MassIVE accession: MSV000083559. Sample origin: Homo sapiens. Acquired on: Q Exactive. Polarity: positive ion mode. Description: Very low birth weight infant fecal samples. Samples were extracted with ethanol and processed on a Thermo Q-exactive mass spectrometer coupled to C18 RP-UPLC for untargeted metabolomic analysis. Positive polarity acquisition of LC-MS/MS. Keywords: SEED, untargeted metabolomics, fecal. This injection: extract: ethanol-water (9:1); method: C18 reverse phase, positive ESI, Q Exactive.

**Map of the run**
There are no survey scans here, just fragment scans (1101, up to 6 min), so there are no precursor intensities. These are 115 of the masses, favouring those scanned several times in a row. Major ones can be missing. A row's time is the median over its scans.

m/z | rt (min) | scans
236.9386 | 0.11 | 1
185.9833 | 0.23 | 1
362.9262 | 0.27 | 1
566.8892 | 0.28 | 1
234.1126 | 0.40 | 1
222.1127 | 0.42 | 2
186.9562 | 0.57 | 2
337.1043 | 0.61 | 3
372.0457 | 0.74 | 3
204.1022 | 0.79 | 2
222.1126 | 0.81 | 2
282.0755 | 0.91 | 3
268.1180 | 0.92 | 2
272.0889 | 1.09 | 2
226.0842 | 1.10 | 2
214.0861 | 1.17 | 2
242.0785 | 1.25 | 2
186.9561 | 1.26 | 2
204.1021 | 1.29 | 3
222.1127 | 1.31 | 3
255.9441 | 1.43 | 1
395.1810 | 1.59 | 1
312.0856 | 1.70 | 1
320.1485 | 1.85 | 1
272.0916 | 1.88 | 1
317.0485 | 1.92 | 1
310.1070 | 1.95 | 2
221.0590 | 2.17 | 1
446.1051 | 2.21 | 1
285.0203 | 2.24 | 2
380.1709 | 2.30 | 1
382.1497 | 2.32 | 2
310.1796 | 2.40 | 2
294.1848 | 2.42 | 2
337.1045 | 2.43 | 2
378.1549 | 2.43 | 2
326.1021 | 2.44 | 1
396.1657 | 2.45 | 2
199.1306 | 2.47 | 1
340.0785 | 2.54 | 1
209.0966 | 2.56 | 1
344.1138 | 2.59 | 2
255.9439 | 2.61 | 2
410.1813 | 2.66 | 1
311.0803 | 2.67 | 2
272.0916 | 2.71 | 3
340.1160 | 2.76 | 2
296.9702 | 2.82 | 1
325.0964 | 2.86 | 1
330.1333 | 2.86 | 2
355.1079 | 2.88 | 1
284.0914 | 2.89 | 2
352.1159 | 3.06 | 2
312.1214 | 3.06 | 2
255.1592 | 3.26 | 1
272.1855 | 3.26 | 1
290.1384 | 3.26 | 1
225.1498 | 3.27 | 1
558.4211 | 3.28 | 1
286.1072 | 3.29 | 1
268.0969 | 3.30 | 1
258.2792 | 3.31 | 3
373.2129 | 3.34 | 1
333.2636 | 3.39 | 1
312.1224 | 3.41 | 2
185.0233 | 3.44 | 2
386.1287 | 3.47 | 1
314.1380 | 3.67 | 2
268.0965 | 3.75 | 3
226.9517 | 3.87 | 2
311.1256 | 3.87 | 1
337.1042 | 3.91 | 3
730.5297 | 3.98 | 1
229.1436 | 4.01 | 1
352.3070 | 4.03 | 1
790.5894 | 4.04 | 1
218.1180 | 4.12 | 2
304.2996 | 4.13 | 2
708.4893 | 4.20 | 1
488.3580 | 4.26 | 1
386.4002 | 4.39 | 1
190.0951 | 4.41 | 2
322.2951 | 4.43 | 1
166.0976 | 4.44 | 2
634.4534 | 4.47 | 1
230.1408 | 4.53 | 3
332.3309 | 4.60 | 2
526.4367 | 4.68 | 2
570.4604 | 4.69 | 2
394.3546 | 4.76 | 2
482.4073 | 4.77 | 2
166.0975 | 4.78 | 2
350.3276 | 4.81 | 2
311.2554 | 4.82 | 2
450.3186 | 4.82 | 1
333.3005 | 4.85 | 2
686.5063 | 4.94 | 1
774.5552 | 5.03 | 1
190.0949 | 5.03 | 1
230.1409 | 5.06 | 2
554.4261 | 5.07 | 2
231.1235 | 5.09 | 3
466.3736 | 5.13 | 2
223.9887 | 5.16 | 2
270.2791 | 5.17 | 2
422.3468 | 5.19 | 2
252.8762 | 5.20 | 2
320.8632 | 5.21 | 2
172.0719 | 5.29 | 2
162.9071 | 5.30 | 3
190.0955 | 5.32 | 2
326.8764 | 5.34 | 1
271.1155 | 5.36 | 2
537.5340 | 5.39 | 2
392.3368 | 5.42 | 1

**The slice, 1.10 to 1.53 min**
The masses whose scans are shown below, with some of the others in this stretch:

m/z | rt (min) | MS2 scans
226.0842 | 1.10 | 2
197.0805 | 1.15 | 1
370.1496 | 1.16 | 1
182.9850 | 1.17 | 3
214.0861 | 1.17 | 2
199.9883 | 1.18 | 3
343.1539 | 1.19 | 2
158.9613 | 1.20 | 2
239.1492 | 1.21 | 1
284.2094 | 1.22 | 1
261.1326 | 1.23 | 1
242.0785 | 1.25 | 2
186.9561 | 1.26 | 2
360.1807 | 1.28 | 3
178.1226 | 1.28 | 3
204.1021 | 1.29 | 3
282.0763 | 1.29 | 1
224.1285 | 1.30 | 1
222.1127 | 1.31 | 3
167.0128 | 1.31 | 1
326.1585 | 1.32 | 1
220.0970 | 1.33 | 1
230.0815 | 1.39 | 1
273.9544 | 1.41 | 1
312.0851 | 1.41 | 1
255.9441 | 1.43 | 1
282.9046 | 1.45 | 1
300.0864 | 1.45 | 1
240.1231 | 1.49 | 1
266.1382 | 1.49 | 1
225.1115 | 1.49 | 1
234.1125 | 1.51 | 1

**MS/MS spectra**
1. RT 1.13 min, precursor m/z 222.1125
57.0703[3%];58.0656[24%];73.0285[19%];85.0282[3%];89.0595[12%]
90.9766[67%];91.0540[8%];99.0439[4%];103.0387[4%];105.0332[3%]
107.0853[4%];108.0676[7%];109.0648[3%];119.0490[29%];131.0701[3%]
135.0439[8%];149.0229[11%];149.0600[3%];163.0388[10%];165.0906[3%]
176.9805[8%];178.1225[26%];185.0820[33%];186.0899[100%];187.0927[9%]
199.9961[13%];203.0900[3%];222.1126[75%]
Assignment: Best ion formula, uncertain: C12H16NO3+.

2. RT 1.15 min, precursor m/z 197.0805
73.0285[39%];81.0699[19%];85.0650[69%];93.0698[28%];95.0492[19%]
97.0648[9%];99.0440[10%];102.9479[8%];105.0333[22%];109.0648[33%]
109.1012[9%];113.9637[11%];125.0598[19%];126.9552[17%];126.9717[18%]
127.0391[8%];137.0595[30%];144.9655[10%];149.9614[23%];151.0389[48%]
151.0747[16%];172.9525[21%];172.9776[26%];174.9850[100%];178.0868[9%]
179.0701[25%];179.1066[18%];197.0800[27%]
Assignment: Best ion formula, uncertain: C10H13O4+.
Annotated peaks: 197.0800 C10H13O4+ (precursor); 179.0701 C10H11O3+ (loss of H2O); 151.0747 C9H11O2+ (loss of CH2O2); 151.0389 C8H7O3+ (loss of C2H6O); 137.0595 C8H9O2+ (loss of C2H4O2); 127.0391 C6H7O3+ (loss of C4H6O); 125.0598 C7H9O2+ (loss of C3H4O2); 109.1012 C8H13+ (loss of C2O4); 109.0648 C7H9O+ (loss of C3H4O3); 105.0333 C7H5O+ (loss of C3H8O3); 99.0440 C5H7O2+ (loss of C5H6O2); 97.0648 C6H9O+ (loss of C4H4O3); 95.0492 C6H7O+ (loss of C4H6O3); 93.0698 C7H9+ (loss of C3H4O4); 85.0650 C5H9O+ (loss of C5H4O3); 81.0699 C6H9+ (loss of C4H4O4); 73.0285 C3H5O2+ (loss of C7H8O2)

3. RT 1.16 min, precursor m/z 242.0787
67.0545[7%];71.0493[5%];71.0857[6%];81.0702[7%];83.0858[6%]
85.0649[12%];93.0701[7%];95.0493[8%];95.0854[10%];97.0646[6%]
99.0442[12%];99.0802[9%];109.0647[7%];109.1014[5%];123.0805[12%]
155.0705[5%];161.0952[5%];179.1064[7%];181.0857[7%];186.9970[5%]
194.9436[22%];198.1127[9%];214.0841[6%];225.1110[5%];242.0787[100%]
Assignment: Best ion formula, uncertain: C12H13NNaO3+. This ion alone may not settle the call.
Annotated peaks: 242.0787 C12H13NNaO3+ (precursor); 214.0841 C11H13NNaO2+ (loss of CO); 155.0705 C8H11O3+ (loss of C4H2NNa); 123.0805 C8H11O+ (loss of C4H2NNaO2); 109.0647 C7H9O+ (loss of C5H4NNaO2); 99.0802 C6H11O+ (loss of C6H2NNaO2); 99.0442 C5H7O2+ (loss of C7H6NNaO); 97.0646 C6H9O+ (loss of C6H4NNaO2); 95.0854 C7H11+ (loss of C5H2NNaO3); 95.0493 C6H7O+ (loss of C6H6NNaO2); 93.0701 C7H9+ (loss of C5H4NNaO3); 85.0649 C5H9O+ (loss of C7H4NNaO2); 83.0858 C6H11+ (loss of C6H2NNaO3); 81.0702 C6H9+ (loss of C6H4NNaO3); 71.0493 C4H7O+ (loss of C8H6NNaO2); 67.0545 C5H7+ (loss of C7H6NNaO3)

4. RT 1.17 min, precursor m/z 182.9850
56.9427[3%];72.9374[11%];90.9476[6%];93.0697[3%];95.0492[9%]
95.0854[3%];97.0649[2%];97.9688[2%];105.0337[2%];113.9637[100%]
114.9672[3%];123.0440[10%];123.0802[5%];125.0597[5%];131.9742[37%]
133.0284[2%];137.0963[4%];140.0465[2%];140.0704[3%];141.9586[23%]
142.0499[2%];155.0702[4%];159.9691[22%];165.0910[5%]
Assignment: Likely iron adduct ion: FeC5H7N2O2+.

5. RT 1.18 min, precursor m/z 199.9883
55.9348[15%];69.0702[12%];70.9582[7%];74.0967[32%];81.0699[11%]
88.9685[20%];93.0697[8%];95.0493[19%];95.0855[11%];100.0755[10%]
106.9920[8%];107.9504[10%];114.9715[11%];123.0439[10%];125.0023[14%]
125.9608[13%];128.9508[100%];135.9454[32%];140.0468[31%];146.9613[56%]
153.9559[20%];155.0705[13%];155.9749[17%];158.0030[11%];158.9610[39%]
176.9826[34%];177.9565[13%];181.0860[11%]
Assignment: Reads as inorganic or metal-containing ion.

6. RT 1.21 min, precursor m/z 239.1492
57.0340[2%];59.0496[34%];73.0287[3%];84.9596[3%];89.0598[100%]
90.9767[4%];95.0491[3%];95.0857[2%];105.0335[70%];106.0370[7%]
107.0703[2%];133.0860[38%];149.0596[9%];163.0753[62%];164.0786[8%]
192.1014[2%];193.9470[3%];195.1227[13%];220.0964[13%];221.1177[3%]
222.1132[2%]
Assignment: [M+H]+ of C10H22O6; best candidate, uncertain: pentaethylene glycol, OCCOCCOCCOCCOCCO. Likely class: Organooxygen compounds.
Annotated peaks: 195.1227 C8H19O5+ (loss of C2H4O); 133.0860 C6H13O3+ (loss of C4H10O3); 105.0335 C7H5O+; 89.0598 C4H9O2+ (loss of C6H14O4); 59.0496 C3H7O+ (loss of C7H16O5)
Chance of each structure for C10H22O6 [M+H]+: pentaethylene glycol, OCCOCCOCCOCCOCCO 53%; other 47%

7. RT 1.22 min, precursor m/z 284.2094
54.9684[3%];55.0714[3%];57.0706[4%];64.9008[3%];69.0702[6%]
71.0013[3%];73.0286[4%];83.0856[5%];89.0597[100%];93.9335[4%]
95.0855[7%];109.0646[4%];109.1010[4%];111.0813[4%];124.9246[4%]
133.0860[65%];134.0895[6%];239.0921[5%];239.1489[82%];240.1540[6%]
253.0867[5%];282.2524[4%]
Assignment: Small ions: 95.0855 C7H11+, 69.0702 C5H9+.

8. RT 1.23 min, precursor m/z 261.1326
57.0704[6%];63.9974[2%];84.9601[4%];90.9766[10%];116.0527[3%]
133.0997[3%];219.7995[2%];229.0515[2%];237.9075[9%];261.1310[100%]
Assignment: Best ion formula, uncertain: C10H22NaO6+. This ion alone may not settle the call.

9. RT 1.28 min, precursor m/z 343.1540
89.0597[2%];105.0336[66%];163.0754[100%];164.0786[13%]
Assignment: [M+H]+ of C20H22O5; best candidate, uncertain: Di(propylene glycol) dibenzoate, CC(COCC(C)OC(=O)c1ccccc1)OC(=O)c1ccccc1. Likely class: Benzene and substituted derivatives.
Annotated peaks: 163.0754 C10H11O2+ (loss of C10H12O3); 105.0336 C7H5O+
Chance of each structure for C20H22O5 [M+H]+: Di(propylene glycol) dibenzoate, CC(COCC(C)OC(=O)c1ccccc1)OC(=O)c1ccccc1 61%; 2-(2-benzoyloxypropoxy)propyl benzoate, CC(COC(=O)c1ccccc1)OCC(C)OC(=O)c1ccccc1 11%; 3-(3-benzoyloxypropoxy)propyl benzoate, O=C(OCCCOCCCOC(=O)c1ccccc1)c1ccccc1 10%; 2-(1-benzoyloxypropan-2-yloxy)propyl benzoate, CC(COC(=O)c1ccccc1)OC(C)COC(=O)c1ccccc1 9%; other 9%

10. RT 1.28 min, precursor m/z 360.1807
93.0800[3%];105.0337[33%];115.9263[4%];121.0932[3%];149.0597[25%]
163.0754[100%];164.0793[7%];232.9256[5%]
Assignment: [M+NH4]+ of C20H22O5; best candidate, uncertain: Di(propylene glycol) dibenzoate, CC(COCC(C)OC(=O)c1ccccc1)OC(=O)c1ccccc1. Likely class: Benzene and substituted derivatives.
Annotated peaks: 163.0754 C10H11O2+ (loss of C10H15NO3); 149.0597 C9H9O2+; 105.0337 C7H5O+
Chance of each structure for C20H22O5 [M+NH4]+: Di(propylene glycol) dibenzoate, CC(COCC(C)OC(=O)c1ccccc1)OC(=O)c1ccccc1 61%; 2-(2-benzoyloxypropoxy)propyl benzoate, CC(COC(=O)c1ccccc1)OCC(C)OC(=O)c1ccccc1 14%; 2-(1-benzoyloxypropan-2-yloxy)propyl benzoate, CC(COC(=O)c1ccccc1)OC(C)COC(=O)c1ccccc1 6%; 3-(3-benzoyloxypropoxy)propyl benzoate, O=C(OCCCOCCCOC(=O)c1ccccc1)c1ccccc1 4%; other 15%

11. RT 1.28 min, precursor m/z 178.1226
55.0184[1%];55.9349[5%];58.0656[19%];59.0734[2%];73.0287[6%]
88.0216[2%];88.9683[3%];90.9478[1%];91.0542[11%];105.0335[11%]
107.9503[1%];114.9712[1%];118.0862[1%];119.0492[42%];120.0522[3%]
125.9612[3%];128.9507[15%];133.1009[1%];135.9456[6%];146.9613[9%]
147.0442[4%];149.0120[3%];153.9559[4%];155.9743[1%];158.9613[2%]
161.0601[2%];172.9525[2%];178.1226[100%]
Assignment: Likely trimethyl(phenacyl)azanium, C[N+](C)(C)CC(=O)c1ccccc1 (C11H16NO, [M]+).
Annotated peaks: 178.1226 C11H16NO+ (precursor); 119.0492 C8H7O+ (*CC(=O)c1ccccc1); 105.0335 C7H5O+ benzoyl; 91.0542 C7H7+ (loss of C4H9NO); 58.0656 C3H8N+ dimethyliminium
Chance of each structure for C11H16NO [M]+: trimethyl(phenacyl)azanium, C[N+](C)(C)CC(=O)c1ccccc1 76%; other 24%

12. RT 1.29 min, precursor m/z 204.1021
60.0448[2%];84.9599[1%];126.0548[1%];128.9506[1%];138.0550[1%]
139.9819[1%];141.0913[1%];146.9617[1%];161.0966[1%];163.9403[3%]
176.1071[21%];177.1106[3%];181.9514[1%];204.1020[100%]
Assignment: Best ion formula, uncertain: C12H14NO2+.
Annotated peaks: 204.1020 C12H14NO2+ (precursor); 176.1071 C11H14NO+ (loss of CO); 161.0966 C11H13O+ (loss of HNCO); 126.0548 C6H8NO2+ (loss of C6H6); 60.0448 C2H6NO+ (loss of C10H8O)

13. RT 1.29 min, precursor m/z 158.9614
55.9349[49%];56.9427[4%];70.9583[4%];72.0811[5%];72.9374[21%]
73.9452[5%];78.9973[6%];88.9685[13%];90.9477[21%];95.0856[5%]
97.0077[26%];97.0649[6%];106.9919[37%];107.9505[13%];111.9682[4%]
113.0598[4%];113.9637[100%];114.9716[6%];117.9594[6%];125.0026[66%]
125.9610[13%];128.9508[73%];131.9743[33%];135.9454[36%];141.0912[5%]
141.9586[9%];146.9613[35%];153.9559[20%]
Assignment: Reads as salt cluster ion.

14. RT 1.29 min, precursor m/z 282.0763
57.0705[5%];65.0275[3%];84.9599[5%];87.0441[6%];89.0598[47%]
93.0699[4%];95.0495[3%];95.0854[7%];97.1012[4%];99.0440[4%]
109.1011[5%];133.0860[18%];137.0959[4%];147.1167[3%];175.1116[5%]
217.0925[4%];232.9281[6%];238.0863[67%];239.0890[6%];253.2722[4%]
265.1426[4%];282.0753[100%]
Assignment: Best ion formula, uncertain: C16H12NO4+.

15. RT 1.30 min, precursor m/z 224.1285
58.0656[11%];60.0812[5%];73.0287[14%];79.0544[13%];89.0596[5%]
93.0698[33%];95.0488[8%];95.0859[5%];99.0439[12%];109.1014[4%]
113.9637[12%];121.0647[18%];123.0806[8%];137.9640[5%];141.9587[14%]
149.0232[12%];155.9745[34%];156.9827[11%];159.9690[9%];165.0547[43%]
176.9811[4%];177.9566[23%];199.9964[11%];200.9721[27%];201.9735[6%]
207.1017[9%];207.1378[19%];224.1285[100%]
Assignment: Best ion formula, uncertain: C12H18NO3+. A better scan would help confirm this.
Annotated peaks: 224.1285 C12H18NO3+ (precursor); 207.1017 C12H15O3+ (loss of NH3); 165.0547 C9H9O3+ (loss of C3H9N); 123.0806 C8H11O+ (loss of C4H7NO2); 121.0647 C8H9O+ (loss of C4H9NO2); 109.1014 C8H13+ (loss of C4H5NO3); 99.0439 C5H7O2+ (loss of C7H11NO); 95.0859 C7H11+ (loss of C5H7NO3); 95.0488 C6H7O+ (loss of C6H11NO2); 93.0698 C7H9+ (loss of C5H9NO3); 79.0544 C6H7+ (loss of C6H11NO3); 73.0287 C3H5O2+ (loss of C9H13NO); 60.0812 C3H10N+ (loss of C9H8O3); 58.0656 C3H8N+ (loss of C9H10O3)

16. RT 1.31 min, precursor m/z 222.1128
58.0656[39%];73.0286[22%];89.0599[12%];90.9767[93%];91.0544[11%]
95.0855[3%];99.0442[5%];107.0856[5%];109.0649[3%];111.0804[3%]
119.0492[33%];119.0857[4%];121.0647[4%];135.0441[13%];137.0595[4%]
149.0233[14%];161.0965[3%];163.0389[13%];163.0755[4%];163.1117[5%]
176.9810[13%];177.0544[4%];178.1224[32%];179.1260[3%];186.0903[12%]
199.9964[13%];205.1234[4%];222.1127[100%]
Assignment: Best ion formula, uncertain: C12H16NO3+.
Annotated peaks: 222.1127 C12H16NO3+ (precursor); 178.1224 C11H16NO+ (loss of CO2); 177.0544 C10H9O3+ (loss of C2H7N); 163.1117 C11H15O+ (loss of CHNO2); 163.0755 C10H11O2+ (loss of C2H5NO); 163.0389 C9H7O3+ (loss of C3H9N); 149.0233 C8H5O3+ (loss of C4H11N); 137.0595 C8H9O2+ (loss of C4H7NO); 135.0441 C8H7O2+ (loss of C4H9NO); 119.0857 C9H11+ (loss of C3H5NO3); 119.0492 C8H7O+ (loss of C4H9NO2); 107.0856 C8H11+ (loss of C4H5NO3); 99.0442 C5H7O2+ (loss of C7H9NO); 91.0544 C7H7+ (loss of C5H9NO3); 73.0286 C3H5O2+ (loss of C9H11NO); 58.0656 C3H8N+ (loss of C9H8O3)

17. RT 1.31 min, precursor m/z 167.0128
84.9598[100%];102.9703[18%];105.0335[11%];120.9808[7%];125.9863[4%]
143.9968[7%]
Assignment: Reads as inorganic or metal-containing ion.

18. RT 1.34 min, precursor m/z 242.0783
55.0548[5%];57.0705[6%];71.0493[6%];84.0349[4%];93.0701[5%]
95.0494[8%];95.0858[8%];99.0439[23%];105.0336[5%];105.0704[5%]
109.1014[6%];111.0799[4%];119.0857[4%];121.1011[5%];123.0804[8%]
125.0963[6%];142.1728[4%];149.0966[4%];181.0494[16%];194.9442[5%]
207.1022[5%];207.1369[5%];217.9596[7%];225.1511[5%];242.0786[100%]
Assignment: Best ion formula, uncertain: C12H13NNaO3+. This ion alone may not settle the call.
Annotated peaks: 242.0786 C12H13NNaO3+ (precursor); 181.0494 C10H8NNaO+•; 149.0966 C10H13O+ (loss of C2NNaO2); 123.0804 C8H11O+ (loss of C4H2NNaO2); 121.1011 C9H13+ (loss of C3NNaO3); 119.0857 C9H11+ (loss of C3H2NNaO3); 111.0799 C7H11O+ (loss of C5H2NNaO2); 105.0704 C8H9+ (loss of C4H4NNaO3); 105.0336 C7H5O+ (loss of C5H8NNaO2); 99.0439 C5H7O2+ (loss of C7H6NNaO); 95.0858 C7H11+ (loss of C5H2NNaO3); 95.0494 C6H7O+ (loss of C6H6NNaO2); 93.0701 C7H9+ (loss of C5H4NNaO3); 71.0493 C4H7O+ (loss of C8H6NNaO2); 57.0705 C4H9+ (loss of C8H4NNaO3); 55.0548 C4H7+ (loss of C8H6NNaO3)

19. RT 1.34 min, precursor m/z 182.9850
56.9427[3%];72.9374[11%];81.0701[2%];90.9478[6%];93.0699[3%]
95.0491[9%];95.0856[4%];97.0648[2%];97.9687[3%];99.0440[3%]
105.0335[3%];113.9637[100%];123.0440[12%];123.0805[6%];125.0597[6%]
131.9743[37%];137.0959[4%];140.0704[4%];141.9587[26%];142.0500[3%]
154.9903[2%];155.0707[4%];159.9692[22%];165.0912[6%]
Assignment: Reads as inorganic or metal-containing ion.

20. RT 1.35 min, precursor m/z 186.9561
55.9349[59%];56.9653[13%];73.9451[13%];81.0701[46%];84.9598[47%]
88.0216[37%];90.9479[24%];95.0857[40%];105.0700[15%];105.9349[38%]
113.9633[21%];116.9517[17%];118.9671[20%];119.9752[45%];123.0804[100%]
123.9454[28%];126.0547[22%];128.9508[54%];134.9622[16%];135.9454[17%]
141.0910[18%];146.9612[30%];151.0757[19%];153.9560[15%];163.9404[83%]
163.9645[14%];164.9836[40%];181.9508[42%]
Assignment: Reads as inorganic or metal-containing ion. A better scan would help confirm this.

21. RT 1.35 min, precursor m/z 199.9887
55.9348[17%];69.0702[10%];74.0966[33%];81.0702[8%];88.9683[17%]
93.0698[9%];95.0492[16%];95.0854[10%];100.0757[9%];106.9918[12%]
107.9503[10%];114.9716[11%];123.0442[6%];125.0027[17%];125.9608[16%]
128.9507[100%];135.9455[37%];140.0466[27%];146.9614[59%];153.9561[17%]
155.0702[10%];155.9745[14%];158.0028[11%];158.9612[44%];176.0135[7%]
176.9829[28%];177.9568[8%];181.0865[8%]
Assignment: Reads as inorganic or metal-containing ion.

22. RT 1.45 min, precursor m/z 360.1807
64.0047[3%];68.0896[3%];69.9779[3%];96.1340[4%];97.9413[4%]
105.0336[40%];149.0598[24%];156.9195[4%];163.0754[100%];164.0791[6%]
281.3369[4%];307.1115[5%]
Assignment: [M+NH4]+ of C20H22O5; best candidate, uncertain: Di(propylene glycol) dibenzoate, CC(COCC(C)OC(=O)c1ccccc1)OC(=O)c1ccccc1. Likely class: Benzene and substituted derivatives.
Annotated peaks: 163.0754 C10H11O2+ (loss of C10H15NO3); 149.0598 C9H9O2+; 105.0336 C7H5O+
Chance of each structure for C20H22O5 [M+NH4]+: Di(propylene glycol) dibenzoate, CC(COCC(C)OC(=O)c1ccccc1)OC(=O)c1ccccc1 61%; 2-(2-benzoyloxypropoxy)propyl benzoate, CC(COC(=O)c1ccccc1)OCC(C)OC(=O)c1ccccc1 14%; 2-(1-benzoyloxypropan-2-yloxy)propyl benzoate, CC(COC(=O)c1ccccc1)OC(C)COC(=O)c1ccccc1 6%; 3-(3-benzoyloxypropoxy)propyl benzoate, O=C(OCCCOCCCOC(=O)c1ccccc1)c1ccccc1 4%; other 15%

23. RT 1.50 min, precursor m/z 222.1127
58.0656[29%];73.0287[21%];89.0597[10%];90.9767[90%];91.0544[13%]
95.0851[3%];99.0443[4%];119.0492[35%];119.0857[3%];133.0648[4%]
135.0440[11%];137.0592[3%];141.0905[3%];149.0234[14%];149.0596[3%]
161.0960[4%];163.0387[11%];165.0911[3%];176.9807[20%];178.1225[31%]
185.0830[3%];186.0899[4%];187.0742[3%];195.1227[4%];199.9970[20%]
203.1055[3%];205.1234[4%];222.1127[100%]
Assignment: Best ion formula, uncertain: C12H16NO3+.
Annotated peaks: 222.1127 C12H16NO3+ (precursor); 178.1225 C11H16NO+ (loss of CO2); 163.0387 C9H7O3+ (loss of C3H9N); 161.0960 C11H13O+ (loss of CH3NO2); 149.0234 C8H5O3+ (loss of C4H11N); 135.0440 C8H7O2+ (loss of C4H9NO); 119.0492 C8H7O+ (loss of C4H9NO2); 99.0443 C5H7O2+ (loss of C7H9NO); 91.0544 C7H7+ (loss of C5H9NO3); 73.0287 C3H5O2+ (loss of C9H11NO); 58.0656 C3H8N+ (loss of C9H8O3)

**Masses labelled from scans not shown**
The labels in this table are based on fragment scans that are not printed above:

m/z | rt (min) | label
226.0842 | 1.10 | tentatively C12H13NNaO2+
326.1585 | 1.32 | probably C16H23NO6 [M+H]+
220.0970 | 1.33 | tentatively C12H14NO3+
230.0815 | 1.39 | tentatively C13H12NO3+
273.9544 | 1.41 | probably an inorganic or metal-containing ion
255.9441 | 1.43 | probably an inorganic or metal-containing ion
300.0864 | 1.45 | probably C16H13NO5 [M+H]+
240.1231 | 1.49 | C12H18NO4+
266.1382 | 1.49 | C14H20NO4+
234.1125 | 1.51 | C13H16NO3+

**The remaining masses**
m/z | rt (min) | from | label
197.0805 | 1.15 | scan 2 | tentatively C10H13O4+
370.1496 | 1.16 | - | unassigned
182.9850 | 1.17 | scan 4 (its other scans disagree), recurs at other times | probably an iron adduct ion (perhaps background, or a peak's tail)
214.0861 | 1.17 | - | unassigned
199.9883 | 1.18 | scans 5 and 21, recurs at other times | probably an inorganic or metal-containing ion (perhaps background, or a peak's tail)
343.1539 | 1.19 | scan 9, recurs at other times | tentatively Di(propylene glycol) dibenzoate, C20H22O5 [M+H]+, usually a lab contaminant (perhaps background, or a peak's tail)
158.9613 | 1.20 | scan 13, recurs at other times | probably a salt cluster ion (perhaps background, or a peak's tail)
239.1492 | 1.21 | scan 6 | tentatively pentaethylene glycol, C10H22O6 [M+H]+, usually a lab contaminant
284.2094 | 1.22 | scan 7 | unassigned
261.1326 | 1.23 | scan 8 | tentatively C10H22NaO6+
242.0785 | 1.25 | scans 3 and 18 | tentatively C12H13NNaO3+
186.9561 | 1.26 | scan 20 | probably an inorganic or metal-containing ion
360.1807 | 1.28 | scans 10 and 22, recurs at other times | tentatively Di(propylene glycol) dibenzoate, C20H22O5 [M+NH4]+, usually a lab contaminant (perhaps background, or a peak's tail)
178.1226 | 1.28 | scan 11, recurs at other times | likely trimethyl(phenacyl)azanium, C11H16NO [M]+ (perhaps background, or a peak's tail)
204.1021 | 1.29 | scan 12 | tentatively C12H14NO2+
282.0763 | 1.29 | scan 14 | tentatively C16H12NO4+
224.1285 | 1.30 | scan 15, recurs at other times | tentatively C12H18NO3+ (perhaps background, or a peak's tail)
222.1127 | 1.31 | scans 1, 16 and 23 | tentatively C12H16NO3+
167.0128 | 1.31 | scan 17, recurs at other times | probably an inorganic or metal-containing ion (perhaps background, or a peak's tail)
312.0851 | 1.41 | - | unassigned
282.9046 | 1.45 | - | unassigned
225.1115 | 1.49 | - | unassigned